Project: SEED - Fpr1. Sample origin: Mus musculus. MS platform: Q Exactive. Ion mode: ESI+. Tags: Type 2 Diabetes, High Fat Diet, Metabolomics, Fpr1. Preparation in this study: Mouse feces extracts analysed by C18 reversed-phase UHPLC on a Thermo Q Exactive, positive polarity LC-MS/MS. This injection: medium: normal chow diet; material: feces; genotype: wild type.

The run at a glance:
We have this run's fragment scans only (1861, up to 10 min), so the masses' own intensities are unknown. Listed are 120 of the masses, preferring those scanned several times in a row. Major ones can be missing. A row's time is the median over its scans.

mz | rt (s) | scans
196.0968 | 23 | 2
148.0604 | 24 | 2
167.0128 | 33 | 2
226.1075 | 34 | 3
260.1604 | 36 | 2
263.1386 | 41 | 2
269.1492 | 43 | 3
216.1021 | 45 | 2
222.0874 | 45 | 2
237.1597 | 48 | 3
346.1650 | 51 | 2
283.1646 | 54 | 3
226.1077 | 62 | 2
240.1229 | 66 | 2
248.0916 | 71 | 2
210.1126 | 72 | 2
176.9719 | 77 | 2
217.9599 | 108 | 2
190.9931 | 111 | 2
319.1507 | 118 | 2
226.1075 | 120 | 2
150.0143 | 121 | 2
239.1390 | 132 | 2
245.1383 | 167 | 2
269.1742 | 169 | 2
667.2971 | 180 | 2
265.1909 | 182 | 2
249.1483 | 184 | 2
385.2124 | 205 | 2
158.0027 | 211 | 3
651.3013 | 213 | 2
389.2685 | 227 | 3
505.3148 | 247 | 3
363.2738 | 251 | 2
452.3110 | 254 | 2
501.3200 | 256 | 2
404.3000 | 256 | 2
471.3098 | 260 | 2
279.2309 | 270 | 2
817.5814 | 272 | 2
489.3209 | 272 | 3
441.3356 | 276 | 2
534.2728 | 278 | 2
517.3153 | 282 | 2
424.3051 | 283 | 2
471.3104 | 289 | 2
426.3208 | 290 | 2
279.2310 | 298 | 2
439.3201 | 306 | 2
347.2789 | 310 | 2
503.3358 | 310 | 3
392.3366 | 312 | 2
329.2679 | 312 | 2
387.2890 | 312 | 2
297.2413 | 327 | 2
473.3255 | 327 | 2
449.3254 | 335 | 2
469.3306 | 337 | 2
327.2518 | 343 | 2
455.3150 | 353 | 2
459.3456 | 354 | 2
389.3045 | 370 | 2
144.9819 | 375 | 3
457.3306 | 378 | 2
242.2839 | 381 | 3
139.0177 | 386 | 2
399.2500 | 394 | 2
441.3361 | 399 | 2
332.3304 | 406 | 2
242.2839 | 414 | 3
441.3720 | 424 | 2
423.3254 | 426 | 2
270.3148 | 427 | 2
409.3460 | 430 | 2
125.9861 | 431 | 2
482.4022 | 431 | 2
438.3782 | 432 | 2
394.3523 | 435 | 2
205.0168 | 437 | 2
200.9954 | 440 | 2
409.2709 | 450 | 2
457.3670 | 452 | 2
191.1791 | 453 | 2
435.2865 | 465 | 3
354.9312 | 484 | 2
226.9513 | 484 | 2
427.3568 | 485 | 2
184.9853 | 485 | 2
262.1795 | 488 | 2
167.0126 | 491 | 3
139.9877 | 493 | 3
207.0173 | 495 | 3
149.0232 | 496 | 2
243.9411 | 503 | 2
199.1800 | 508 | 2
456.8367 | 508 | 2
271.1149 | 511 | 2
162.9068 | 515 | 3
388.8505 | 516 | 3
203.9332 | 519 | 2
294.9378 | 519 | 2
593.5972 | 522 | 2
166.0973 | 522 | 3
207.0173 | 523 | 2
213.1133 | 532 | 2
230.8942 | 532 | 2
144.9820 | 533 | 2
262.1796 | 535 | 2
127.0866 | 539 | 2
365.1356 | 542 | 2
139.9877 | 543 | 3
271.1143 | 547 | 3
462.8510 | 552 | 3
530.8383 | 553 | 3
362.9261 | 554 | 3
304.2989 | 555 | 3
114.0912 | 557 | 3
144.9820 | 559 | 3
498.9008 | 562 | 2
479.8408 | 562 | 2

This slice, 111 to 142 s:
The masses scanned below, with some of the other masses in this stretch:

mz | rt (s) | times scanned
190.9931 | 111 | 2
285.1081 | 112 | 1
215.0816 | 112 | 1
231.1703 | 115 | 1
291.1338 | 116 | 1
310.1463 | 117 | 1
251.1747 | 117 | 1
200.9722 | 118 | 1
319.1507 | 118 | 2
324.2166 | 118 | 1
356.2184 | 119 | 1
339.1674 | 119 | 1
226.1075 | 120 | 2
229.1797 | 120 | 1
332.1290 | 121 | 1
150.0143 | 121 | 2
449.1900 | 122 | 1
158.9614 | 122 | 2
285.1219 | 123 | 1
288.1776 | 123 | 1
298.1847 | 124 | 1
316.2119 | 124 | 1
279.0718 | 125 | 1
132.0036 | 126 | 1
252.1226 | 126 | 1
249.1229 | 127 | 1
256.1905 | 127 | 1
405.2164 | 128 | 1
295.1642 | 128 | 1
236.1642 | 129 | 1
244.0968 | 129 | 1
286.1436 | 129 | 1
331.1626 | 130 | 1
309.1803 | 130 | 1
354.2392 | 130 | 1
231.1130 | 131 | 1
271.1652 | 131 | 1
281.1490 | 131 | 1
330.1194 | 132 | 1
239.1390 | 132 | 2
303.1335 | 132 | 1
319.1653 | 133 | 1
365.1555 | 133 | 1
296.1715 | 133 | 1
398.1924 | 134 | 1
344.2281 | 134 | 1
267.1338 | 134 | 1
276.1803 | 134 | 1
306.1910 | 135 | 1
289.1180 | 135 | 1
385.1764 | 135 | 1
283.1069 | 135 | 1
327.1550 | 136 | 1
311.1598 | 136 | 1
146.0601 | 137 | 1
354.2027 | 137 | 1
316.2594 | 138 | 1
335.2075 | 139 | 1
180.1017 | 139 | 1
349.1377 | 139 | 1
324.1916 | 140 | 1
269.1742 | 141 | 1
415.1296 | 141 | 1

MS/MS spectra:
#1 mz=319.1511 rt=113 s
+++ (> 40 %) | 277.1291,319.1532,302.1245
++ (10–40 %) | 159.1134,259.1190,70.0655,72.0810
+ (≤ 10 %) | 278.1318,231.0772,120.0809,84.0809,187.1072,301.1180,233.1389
Best ion formula, uncertain: C14H19N6O3+. (p = 0.77).
Peak assignments:
- 70.0655 = C4H8N+
- 72.0810 = C4H10N+
- 84.0809 = C5H10N+
- 120.0809 = C8H10N+
- 159.1134 = C7H15N2O2+
- 187.1072 = C8H15N2O3+
- 231.0772 = C12H11N2O3+ loss of C2H8N4
- 259.1190 = C13H15N4O2+ loss of CH4N2O
- 277.1291 = C13H17N4O3+ loss of CH2N2
- 302.1245 = C14H16N5O3+ loss of NH3
- 319.1532 = C14H19N6O3+ precursor

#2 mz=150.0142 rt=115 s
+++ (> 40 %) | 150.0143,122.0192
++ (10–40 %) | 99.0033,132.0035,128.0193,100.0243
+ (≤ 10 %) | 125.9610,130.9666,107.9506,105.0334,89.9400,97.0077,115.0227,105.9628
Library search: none. Formula: undetermined. Precursor loses H2O to 132.0035, CO to 122.0192.

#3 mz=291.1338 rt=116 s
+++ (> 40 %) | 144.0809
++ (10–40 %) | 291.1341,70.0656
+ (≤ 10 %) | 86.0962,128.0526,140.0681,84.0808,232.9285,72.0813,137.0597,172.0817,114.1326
Tentatively O=C(O)CCC(NCCc1c[nH]c2ccccc12)C(=O)O (C15H18N2O4, [M+H]+). (p = 0.57).
Peak assignments:
- 70.0656 = C4H8N+
- 84.0808 = C5H10N+
- 86.0962 = C5H12N+
- 144.0809 = C10H10N+
- 291.1341 = C15H19N2O4+ precursor
Candidates for C15H18N2O4 [M+H]+, with the chance of each:
- O=C(O)CCC(NCCc1c[nH]c2ccccc12)C(=O)O, p=0.57
- CC(=O)OC(C)C(NCc1c[nH]c2ccccc12)C(=O)O, p=0.06
- none of these, p=0.37

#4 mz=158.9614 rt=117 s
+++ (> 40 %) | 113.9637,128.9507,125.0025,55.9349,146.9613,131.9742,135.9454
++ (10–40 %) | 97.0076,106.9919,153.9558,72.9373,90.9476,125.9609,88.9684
Likely salt cluster ion. (p = 0.80)

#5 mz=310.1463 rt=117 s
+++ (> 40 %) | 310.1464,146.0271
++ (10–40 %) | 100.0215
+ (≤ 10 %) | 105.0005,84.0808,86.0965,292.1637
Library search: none. Ranked ion formulas (unconfirmed): C16H24NO3S+ 0.83. The first would be C16H23NO3S as [M+H]+. Assuming C16H24NO3S+: assigned product ions: 146.0271 C5H8NO2S+, 105.0005 C3H5O2S+, 100.0215 C4H6NS+, 84.0808 C5H10N+.

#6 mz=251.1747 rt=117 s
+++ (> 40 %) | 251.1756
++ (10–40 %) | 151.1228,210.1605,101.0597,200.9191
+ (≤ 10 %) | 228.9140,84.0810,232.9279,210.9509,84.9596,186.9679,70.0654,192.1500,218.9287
Best ion formula, uncertain: C14H23N2O2+. This scan alone may not settle the call. (p = 0.73).
Peak assignments:
- 70.0654 = C4H8N+
- 84.0810 = C5H10N+
- 101.0597 = C5H9O2+
- 151.1228 = C9H15N2+
- 192.1500 = C13H20O+•
- 251.1756 = C14H23N2O2+ precursor

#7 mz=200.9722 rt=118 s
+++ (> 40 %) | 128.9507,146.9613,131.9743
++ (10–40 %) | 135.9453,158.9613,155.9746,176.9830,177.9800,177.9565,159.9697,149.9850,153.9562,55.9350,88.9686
Probably not a sample metabolite as such: iron adduct ion, FeC5H7NO4+. (p = 0.97)

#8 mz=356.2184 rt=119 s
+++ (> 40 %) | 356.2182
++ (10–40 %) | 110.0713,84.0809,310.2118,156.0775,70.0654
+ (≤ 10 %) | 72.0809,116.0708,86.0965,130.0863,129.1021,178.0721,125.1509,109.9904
Likely formula C17H29N3O5 ([M+H]+, ion C17H30N3O5+). (p = 0.77). Class: Carboxylic acids and derivatives. This scan alone may not settle the call.
Peak assignments:
- 70.0654 = C4H8N+
- 72.0809 = C4H10N+
- 84.0809 = C5H10N+
- 86.0965 = C5H12N+
- 110.0713 = C5H8N3+
- 116.0708 = C5H10NO2+
- 129.1021 = C6H13N2O+
- 130.0863 = C6H12NO2+
- 156.0775 = C6H10N3O2+
- 178.0721 = C6H12NO5+
- 310.2118 = C16H28N3O3+ loss of CH2O2
- 356.2182 = C17H30N3O5+ precursor

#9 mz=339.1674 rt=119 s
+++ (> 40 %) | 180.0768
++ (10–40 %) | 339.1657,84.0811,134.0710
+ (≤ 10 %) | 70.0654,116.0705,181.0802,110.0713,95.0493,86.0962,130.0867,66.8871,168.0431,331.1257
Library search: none. Formula: undetermined. Low-mass fragments fit 134.0710 C7H8N3+, 84.0811 C5H10N+, 70.0654 C4H8N+.

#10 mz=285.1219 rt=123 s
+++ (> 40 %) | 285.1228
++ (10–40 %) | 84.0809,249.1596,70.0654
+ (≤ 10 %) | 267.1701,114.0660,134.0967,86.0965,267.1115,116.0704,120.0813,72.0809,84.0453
Best ion formula, uncertain: C14H18N2NaO3+. This scan alone may not settle the call. (p = 0.70).
Peak assignments:
- 70.0654 = C4H8N+
- 72.0809 = C4H10N+
- 84.0453 = C4H6NO+
- 84.0809 = C5H10N+
- 86.0965 = C5H12N+
- 116.0704 = C5H10NO2+
- 120.0813 = C8H10N+
- 134.0967 = C9H12N+
- 267.1115 = C14H16N2NaO2+ loss of H2O
- 285.1228 = C14H18N2NaO3+ precursor
Candidates for C14H18N2O3 [M+Na]+, with the chance of each:
- Prolylyphenylalanine, O=C(O)C(Cc1ccccc1)NC(=O)C1CCCN1, p=0.13
- none of these, p=0.87

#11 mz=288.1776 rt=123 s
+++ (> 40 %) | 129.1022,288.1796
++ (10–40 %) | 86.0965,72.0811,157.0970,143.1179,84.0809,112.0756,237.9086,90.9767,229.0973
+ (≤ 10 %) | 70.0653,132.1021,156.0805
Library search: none. Formula: undetermined. Low-mass fragments fit 156.0805 C11H10N+, 86.0965 C5H12N+, 84.0809 C5H10N+, 72.0811 C4H10N+, 70.0653 C4H8N+. Possible markers: 86.0965 (leucine or isoleucine immonium), 84.0809 (lysine or pipecolate immonium).

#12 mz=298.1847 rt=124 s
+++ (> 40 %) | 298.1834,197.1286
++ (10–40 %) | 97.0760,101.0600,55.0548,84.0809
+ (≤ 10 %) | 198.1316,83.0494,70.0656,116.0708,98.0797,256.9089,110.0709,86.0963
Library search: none. Formula: undetermined. Low-mass fragments fit 116.0708 C5H10NO2+, 101.0600 C5H9O2+, 97.0760 C5H9N2+, 84.0809 C5H10N+, 83.0494 C5H7O+, 70.0656 C4H8N+, 55.0548 C4H7+. Possible markers: 84.0809 (lysine or pipecolate immonium).

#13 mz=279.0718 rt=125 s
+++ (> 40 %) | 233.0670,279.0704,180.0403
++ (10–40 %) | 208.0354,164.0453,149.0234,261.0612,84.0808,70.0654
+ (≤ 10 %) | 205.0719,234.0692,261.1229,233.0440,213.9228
Likely formula C11H10N4O5 ([M+H]+, ion C11H11N4O5+). (p = 0.81). Class: Carboxylic acids and derivatives.
Peak assignments:
- 149.0234 = C8H5O3+
- 164.0453 = C7H6N3O2+
- 180.0403 = C7H6N3O3+ loss of C4H5NO2
- 205.0719 = C9H9N4O2+ loss of C2H2O3
- 208.0354 = C8H6N3O4+ loss of C3H5NO
- 233.0670 = C10H9N4O3+ loss of CH2O2
- 261.0612 = C11H9N4O4+ loss of H2O
- 279.0704 = C11H11N4O5+ precursor
Candidates for C11H10N4O5 [M+H]+, with the chance of each:
- CC(NC(=O)c1ccc2c(=O)[nH]c(=O)[nH]c2n1)C(=O)O (in silico), p=0.13
- none of these, p=0.87

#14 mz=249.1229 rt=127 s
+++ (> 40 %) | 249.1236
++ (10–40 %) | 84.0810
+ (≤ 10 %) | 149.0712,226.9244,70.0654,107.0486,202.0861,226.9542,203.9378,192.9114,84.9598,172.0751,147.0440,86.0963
Best ion formula, uncertain: C13H17N2O3+. (p = 0.54).
Peak assignments:
- 70.0654 = C4H8N+
- 84.0810 = C5H10N+
- 86.0963 = C5H12N+
- 107.0486 = C7H7O+
- 147.0440 = C9H7O2+
- 149.0712 = C8H9N2O+
- 172.0751 = C11H10NO+ loss of C2H7NO2
- 202.0861 = C12H12NO2+ loss of CH5NO
- 249.1236 = C13H17N2O3+ precursor

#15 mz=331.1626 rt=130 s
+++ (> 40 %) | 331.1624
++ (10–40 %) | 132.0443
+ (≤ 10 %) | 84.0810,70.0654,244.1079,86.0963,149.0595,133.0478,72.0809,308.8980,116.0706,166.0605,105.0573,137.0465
Likely formula C16H24N2O4 ([M+Na]+, ion C16H24N2NaO4+). (p = 0.82). Class: Carboxylic acids and derivatives. Another ion of the same compound would help confirm this.
Peak assignments:
- 70.0654 = C4H8N+
- 72.0809 = C4H10N+
- 84.0810 = C5H10N+
- 86.0963 = C5H12N+
- 105.0573 = C7H7N+•
- 116.0706 = C5H10NO2+
- 132.0443 = C8H6NO+
- 149.0595 = C9H9O2+
- 331.1624 = C16H24N2NaO4+ precursor

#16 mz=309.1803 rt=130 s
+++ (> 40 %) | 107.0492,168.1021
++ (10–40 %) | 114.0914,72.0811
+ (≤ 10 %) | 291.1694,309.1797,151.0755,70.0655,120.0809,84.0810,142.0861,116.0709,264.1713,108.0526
Appears at about the same time as scan 15, and the two masses fit one molecule, C16H24N2O4, as [M+Na]+ there and [M+H]+ here. The ion is then C16H25N2O4+.
Peak assignments:
- 70.0655 = C4H8N+
- 72.0811 = C4H10N+
- 107.0492 = C7H7O+
- 114.0914 = C6H12NO+
- 120.0809 = C8H10N+
- 151.0755 = C9H11O2+
- 168.1021 = C9H14NO2+
- 291.1694 = C16H23N2O3+ loss of H2O
- 309.1797 = C16H25N2O4+ precursor
Candidates for C16H24N2O4 [M+H]+, with the chance of each:
- CC(=O)NC(C(=O)NC(CO)Cc1ccc(O)cc1)C(C)C (in silico), p=0.19
- none of these, p=0.81

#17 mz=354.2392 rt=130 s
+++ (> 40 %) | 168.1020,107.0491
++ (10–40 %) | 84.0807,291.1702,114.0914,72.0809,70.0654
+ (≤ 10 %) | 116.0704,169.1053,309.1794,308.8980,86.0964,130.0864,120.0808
Likely formula C18H28N2O4 ([M+NH4]+, ion C18H32N3O4+). (p = 0.73). Class: Carboxylic acids and derivatives.
Peak assignments:
- 70.0654 = C4H8N+
- 72.0809 = C4H10N+
- 84.0807 = C5H10N+
- 86.0964 = C5H12N+
- 107.0491 = C7H7O+
- 114.0914 = C6H12NO+
- 116.0704 = C5H10NO2+
- 168.1020 = C9H14NO2+
- 291.1702 = C16H23N2O3+
- 309.1794 = C16H25N2O4+ loss of C2H7N

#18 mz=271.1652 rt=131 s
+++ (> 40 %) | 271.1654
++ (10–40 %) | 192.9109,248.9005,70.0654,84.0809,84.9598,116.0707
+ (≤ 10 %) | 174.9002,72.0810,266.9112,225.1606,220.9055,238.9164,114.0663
Best ion formula, uncertain: C13H23N2O4+. Another ion of the same compound would help confirm this.

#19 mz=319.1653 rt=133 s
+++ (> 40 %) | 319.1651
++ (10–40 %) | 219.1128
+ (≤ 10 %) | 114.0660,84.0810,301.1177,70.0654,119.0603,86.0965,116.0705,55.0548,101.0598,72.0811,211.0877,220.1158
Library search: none. Ranked ion formulas (unconfirmed): C17H23N2O4+ 0.24. Low-mass fragments fit 119.0603 C7H7N2+, 116.0705 C5H10NO2+, 86.0965 C5H12N+, 84.0810 C5H10N+, 72.0811 C4H10N+, 70.0654 C4H8N+, 55.0548 C4H7+. Possible markers: 84.0810 (lysine or pipecolate immonium), 70.0654 (proline immonium).

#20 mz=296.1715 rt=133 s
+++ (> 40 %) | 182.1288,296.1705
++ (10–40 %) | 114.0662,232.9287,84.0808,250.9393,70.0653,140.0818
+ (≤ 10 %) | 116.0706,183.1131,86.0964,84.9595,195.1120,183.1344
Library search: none. Formula: undetermined. Low-mass fragments fit 116.0706 C5H10NO2+, 86.0964 C5H12N+, 84.0808 C5H10N+, 70.0653 C4H8N+. Possible markers: 84.0808 (lysine or pipecolate immonium), 70.0653 (proline immonium).

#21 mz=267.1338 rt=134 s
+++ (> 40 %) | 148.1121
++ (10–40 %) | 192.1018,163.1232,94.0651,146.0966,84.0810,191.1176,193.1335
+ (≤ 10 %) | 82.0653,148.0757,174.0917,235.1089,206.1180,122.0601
Best ion formula, uncertain: C13H19N2O4+. (p = 0.66).
Peak assignments:
- 82.0653 = C5H8N+
- 84.0810 = C5H10N+
- 94.0651 = C6H8N+
- 146.0966 = C10H12N+
- 148.0757 = C9H10NO+
- 148.1121 = C10H14N+
- 163.1232 = C10H15N2+
- 174.0917 = C11H12NO+ loss of C2H7NO3
- 191.1176 = C11H15N2O+ loss of C2H4O3
- 192.1018 = C11H14NO2+ loss of C2H5NO2
- 193.1335 = C11H17N2O+ loss of C2H2O3
- 206.1180 = C12H16NO2+ loss of CH3NO2
- 235.1089 = C12H15N2O3+ loss of CH4O

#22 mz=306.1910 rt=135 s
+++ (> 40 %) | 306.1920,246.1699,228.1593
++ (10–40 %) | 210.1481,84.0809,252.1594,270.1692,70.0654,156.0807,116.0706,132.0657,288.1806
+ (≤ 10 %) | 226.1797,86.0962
Likely formula C14H27NO6 ([M+H]+, ion C14H28NO6+). (p = 0.96).
Peak assignments:
- 70.0654 = C4H8N+
- 84.0809 = C5H10N+
- 86.0962 = C5H12N+
- 116.0706 = C5H10NO2+
- 132.0657 = C5H10NO3+
- 156.0807 = C11H10N+
- 210.1481 = C12H20NO2+
- 226.1797 = C13H24NO2+ loss of CH4O4
- 228.1593 = C12H22NO3+ loss of C2H6O3
- 246.1699 = C12H24NO4+ loss of C2H4O2
- 252.1594 = C14H22NO3+ loss of 3 H2O
- 270.1692 = C14H24NO4+ loss of 2 H2O
- 288.1806 = C14H26NO5+ loss of H2O
- 306.1920 = C14H28NO6+ precursor

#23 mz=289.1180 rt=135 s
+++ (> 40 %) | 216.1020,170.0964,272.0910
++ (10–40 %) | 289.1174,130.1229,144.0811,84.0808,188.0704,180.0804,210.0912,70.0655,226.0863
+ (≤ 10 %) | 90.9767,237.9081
Composition C15H17N2O4+; not identified further. (p = 1.00). Class: Harmala alkaloids.
Peak assignments:
- 70.0655 = C4H8N+
- 84.0808 = C5H10N+
- 144.0811 = C10H10N+
- 170.0964 = C12H12N+
- 180.0804 = C13H10N+
- 188.0704 = C11H10NO2+
- 210.0912 = C14H12NO+ loss of CH5NO3
- 216.1020 = C13H14NO2+ loss of C2H3NO2
- 226.0863 = C14H12NO2+ loss of CH5NO2
- 272.0910 = C15H14NO4+ loss of NH3
- 289.1174 = C15H17N2O4+ precursor

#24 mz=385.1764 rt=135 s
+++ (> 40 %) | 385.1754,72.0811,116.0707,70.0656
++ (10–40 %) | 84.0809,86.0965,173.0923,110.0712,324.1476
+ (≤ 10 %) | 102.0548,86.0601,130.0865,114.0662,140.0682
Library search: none. Formula: undetermined. Low-mass fragments fit 130.0865 C6H12NO2+, 116.0707 C5H10NO2+, 102.0548 C4H8NO2+, 86.0965 C5H12N+, 86.0601 C4H8NO+, 84.0809 C5H10N+, 72.0811 C4H10N+, 70.0656 C4H8N+. Possible markers: 86.0965 (leucine or isoleucine immonium), 84.0809 (lysine or pipecolate immonium), 70.0656 (proline immonium).

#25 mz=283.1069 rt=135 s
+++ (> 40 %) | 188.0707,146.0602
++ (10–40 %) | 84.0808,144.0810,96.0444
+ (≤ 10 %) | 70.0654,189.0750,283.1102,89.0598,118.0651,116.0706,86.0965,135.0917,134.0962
Composition C16H15N2O3+; not identified further. (p = 0.94).
Peak assignments:
- 70.0654 = C4H8N+
- 96.0444 = C5H6NO+
- 144.0810 = C10H10N+
- 146.0602 = C9H8NO+
- 188.0707 = C11H10NO2+ loss of C5H5NO
- 283.1102 = C16H15N2O3+ precursor
Candidates for C16H15N2O3 [M]+, with the chance of each:
- O=C(O)C(Cc1c[nH]c2ccccc12)[n+]1cccc(O)c1 (in silico), p=0.23
- none of these, p=0.77

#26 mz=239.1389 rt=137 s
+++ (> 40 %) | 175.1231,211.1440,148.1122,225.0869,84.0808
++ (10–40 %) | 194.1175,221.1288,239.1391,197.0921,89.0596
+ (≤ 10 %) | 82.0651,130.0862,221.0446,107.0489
Composition C12H19N2O3+; not identified further. (p = 0.98). Class: Carboxylic acids and derivatives.
Peak assignments:
- 82.0651 = C5H8N+
- 84.0808 = C5H10N+
- 107.0489 = C7H7O+
- 130.0862 = C6H12NO2+
- 148.1122 = C10H14N+ loss of C2H5NO3
- 175.1231 = C11H15N2+ loss of CH2O2 + H2O
- 194.1175 = C11H16NO2+ loss of CH3NO
- 197.0921 = C9H13N2O3+ loss of C3H6
- 211.1440 = C11H19N2O2+ loss of CO
- 221.1288 = C12H17N2O2+ loss of H2O
- 239.1391 = C12H19N2O3+ precursor

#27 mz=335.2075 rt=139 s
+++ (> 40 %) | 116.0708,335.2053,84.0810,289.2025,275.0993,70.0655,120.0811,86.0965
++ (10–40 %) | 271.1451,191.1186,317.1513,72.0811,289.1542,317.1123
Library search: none. Ranked ion formulas (unconfirmed): C17H27N4O3+ 0.75. The first would be C17H26N4O3 as [M+H]+. Assuming C17H27N4O3+: assigned ions: 289.2025 C16H25N4O+, 289.1542 C16H21N2O3+, 271.1451 C16H19N2O2+, 191.1186 C11H15N2O+, 120.0811 C8H10N+, 116.0708 C5H10NO2+, 86.0965 C5H12N+, 84.0810 C5H10N+, 72.0811 C4H10N+, 70.0655 C4H8N+. Precursor loses CH2O2 to 289.2025.

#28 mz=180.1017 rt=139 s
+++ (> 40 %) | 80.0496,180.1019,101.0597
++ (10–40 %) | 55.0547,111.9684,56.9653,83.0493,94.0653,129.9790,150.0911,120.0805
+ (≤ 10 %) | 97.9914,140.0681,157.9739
Best ion formula, uncertain: C10H14NO2+. (p = 0.84).
Peak assignments:
- 55.0547 = C4H7+
- 80.0496 = C5H6N+
- 83.0493 = C5H7O+ loss of C5H7NO
- 94.0653 = C6H8N+ loss of C4H6O2
- 101.0597 = C5H9O2+ loss of C5H5N
- 120.0805 = C8H10N+ loss of C2H4O2
- 150.0911 = C9H12NO+ loss of CH2O
- 180.1019 = C10H14NO2+ precursor
Candidates for C10H14NO2 [M]+, with the chance of each:
- carboxybutylpyridinium, O=C(O)CCCC[n+]1ccccc1, p=0.24
- none of these, p=0.76

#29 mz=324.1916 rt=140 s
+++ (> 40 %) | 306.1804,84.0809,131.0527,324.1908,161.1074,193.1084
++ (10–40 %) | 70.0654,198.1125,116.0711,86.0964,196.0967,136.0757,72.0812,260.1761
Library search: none. Formula: undetermined. Precursor loses H2O to 306.1804, CH2O2 + H2O to 260.1761. Low-mass fragments fit 161.1074 C10H13N2+, 116.0711 C5H10NO2+, 86.0964 C5H12N+, 84.0809 C5H10N+, 72.0812 C4H10N+, 70.0654 C4H8N+. Possible markers: 84.0809 (lysine or pipecolate immonium), 70.0654 (proline immonium).

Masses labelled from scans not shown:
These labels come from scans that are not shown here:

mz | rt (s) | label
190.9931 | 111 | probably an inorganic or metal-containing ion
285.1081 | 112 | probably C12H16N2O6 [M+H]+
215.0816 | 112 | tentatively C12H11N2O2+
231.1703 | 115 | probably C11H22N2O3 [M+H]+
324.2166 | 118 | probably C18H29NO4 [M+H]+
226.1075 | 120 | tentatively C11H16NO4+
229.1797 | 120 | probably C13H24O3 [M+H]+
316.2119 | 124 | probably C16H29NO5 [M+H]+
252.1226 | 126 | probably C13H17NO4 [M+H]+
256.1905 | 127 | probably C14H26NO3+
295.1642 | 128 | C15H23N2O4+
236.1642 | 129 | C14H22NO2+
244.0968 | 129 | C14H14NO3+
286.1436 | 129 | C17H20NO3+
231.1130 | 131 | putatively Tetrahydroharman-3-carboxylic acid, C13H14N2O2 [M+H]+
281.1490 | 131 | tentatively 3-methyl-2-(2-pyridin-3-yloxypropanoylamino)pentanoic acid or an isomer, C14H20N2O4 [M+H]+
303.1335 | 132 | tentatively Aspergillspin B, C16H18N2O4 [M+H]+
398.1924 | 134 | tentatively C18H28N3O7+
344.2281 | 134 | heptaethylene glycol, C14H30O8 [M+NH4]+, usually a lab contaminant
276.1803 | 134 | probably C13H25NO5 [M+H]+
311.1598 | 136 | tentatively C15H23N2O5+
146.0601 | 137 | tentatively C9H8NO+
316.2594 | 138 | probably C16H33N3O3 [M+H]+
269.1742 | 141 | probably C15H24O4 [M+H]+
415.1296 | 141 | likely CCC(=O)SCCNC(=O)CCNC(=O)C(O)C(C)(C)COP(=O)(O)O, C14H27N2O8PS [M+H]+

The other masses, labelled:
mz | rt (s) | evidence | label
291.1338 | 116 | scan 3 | tentatively O=C(O)CCC(NCCc1c[nH]c2ccccc12)C(=O)O, C15H18N2O4 [M+H]+
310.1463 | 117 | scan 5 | unlabelled
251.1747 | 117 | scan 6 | tentatively C14H23N2O2+
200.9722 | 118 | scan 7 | probably an iron adduct ion
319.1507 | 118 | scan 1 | tentatively C14H19N6O3+
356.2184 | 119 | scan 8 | probably C17H29N3O5 [M+H]+
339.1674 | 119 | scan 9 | unlabelled
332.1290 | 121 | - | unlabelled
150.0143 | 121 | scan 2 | unlabelled
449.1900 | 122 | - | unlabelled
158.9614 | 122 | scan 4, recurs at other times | probably a salt cluster ion (perhaps background, or a peak's tail)
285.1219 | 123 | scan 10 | tentatively C14H18N2NaO3+
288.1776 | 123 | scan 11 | unlabelled
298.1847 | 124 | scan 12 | unlabelled
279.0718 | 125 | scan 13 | probably C11H10N4O5 [M+H]+
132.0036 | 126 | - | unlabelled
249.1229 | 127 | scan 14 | tentatively C13H17N2O3+
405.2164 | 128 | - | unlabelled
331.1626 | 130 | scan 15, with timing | probably [M+Na]+ of the molecule that gives 309.1803 (C16H24N2O4)
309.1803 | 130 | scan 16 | probably C16H24N2O4 [M+H]+
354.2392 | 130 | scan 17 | probably C18H28N2O4 [M+NH4]+
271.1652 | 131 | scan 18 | tentatively C13H23N2O4+
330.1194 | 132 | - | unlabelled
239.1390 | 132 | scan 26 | C12H19N2O3+
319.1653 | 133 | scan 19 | unlabelled
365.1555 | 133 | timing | probably [M+K]+ of the molecule that gives 344.2281 (heptaethylene glycol), usually a lab contaminant
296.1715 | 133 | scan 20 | unlabelled
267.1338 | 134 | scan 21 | tentatively C13H19N2O4+
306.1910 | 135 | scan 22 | probably C14H27NO6 [M+H]+
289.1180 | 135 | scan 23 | C15H17N2O4+
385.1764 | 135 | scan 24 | unlabelled
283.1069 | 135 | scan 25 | C16H15N2O3+
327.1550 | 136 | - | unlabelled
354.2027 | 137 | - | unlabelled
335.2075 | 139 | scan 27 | unlabelled
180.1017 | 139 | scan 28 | tentatively C10H14NO2+
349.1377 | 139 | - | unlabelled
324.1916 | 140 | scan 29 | unlabelled

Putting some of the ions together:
- At 130 s, 2 masses probably come from one molecule, C16H24N2O4: 309.1803 [M+H]+ and 331.1626 [M+Na]+.
- At 134 s, 2 masses probably come from one molecule, heptaethylene glycol (C14H30O8), usually a lab contaminant: 344.2281 [M+NH4]+ and 365.1555 [M+K]+.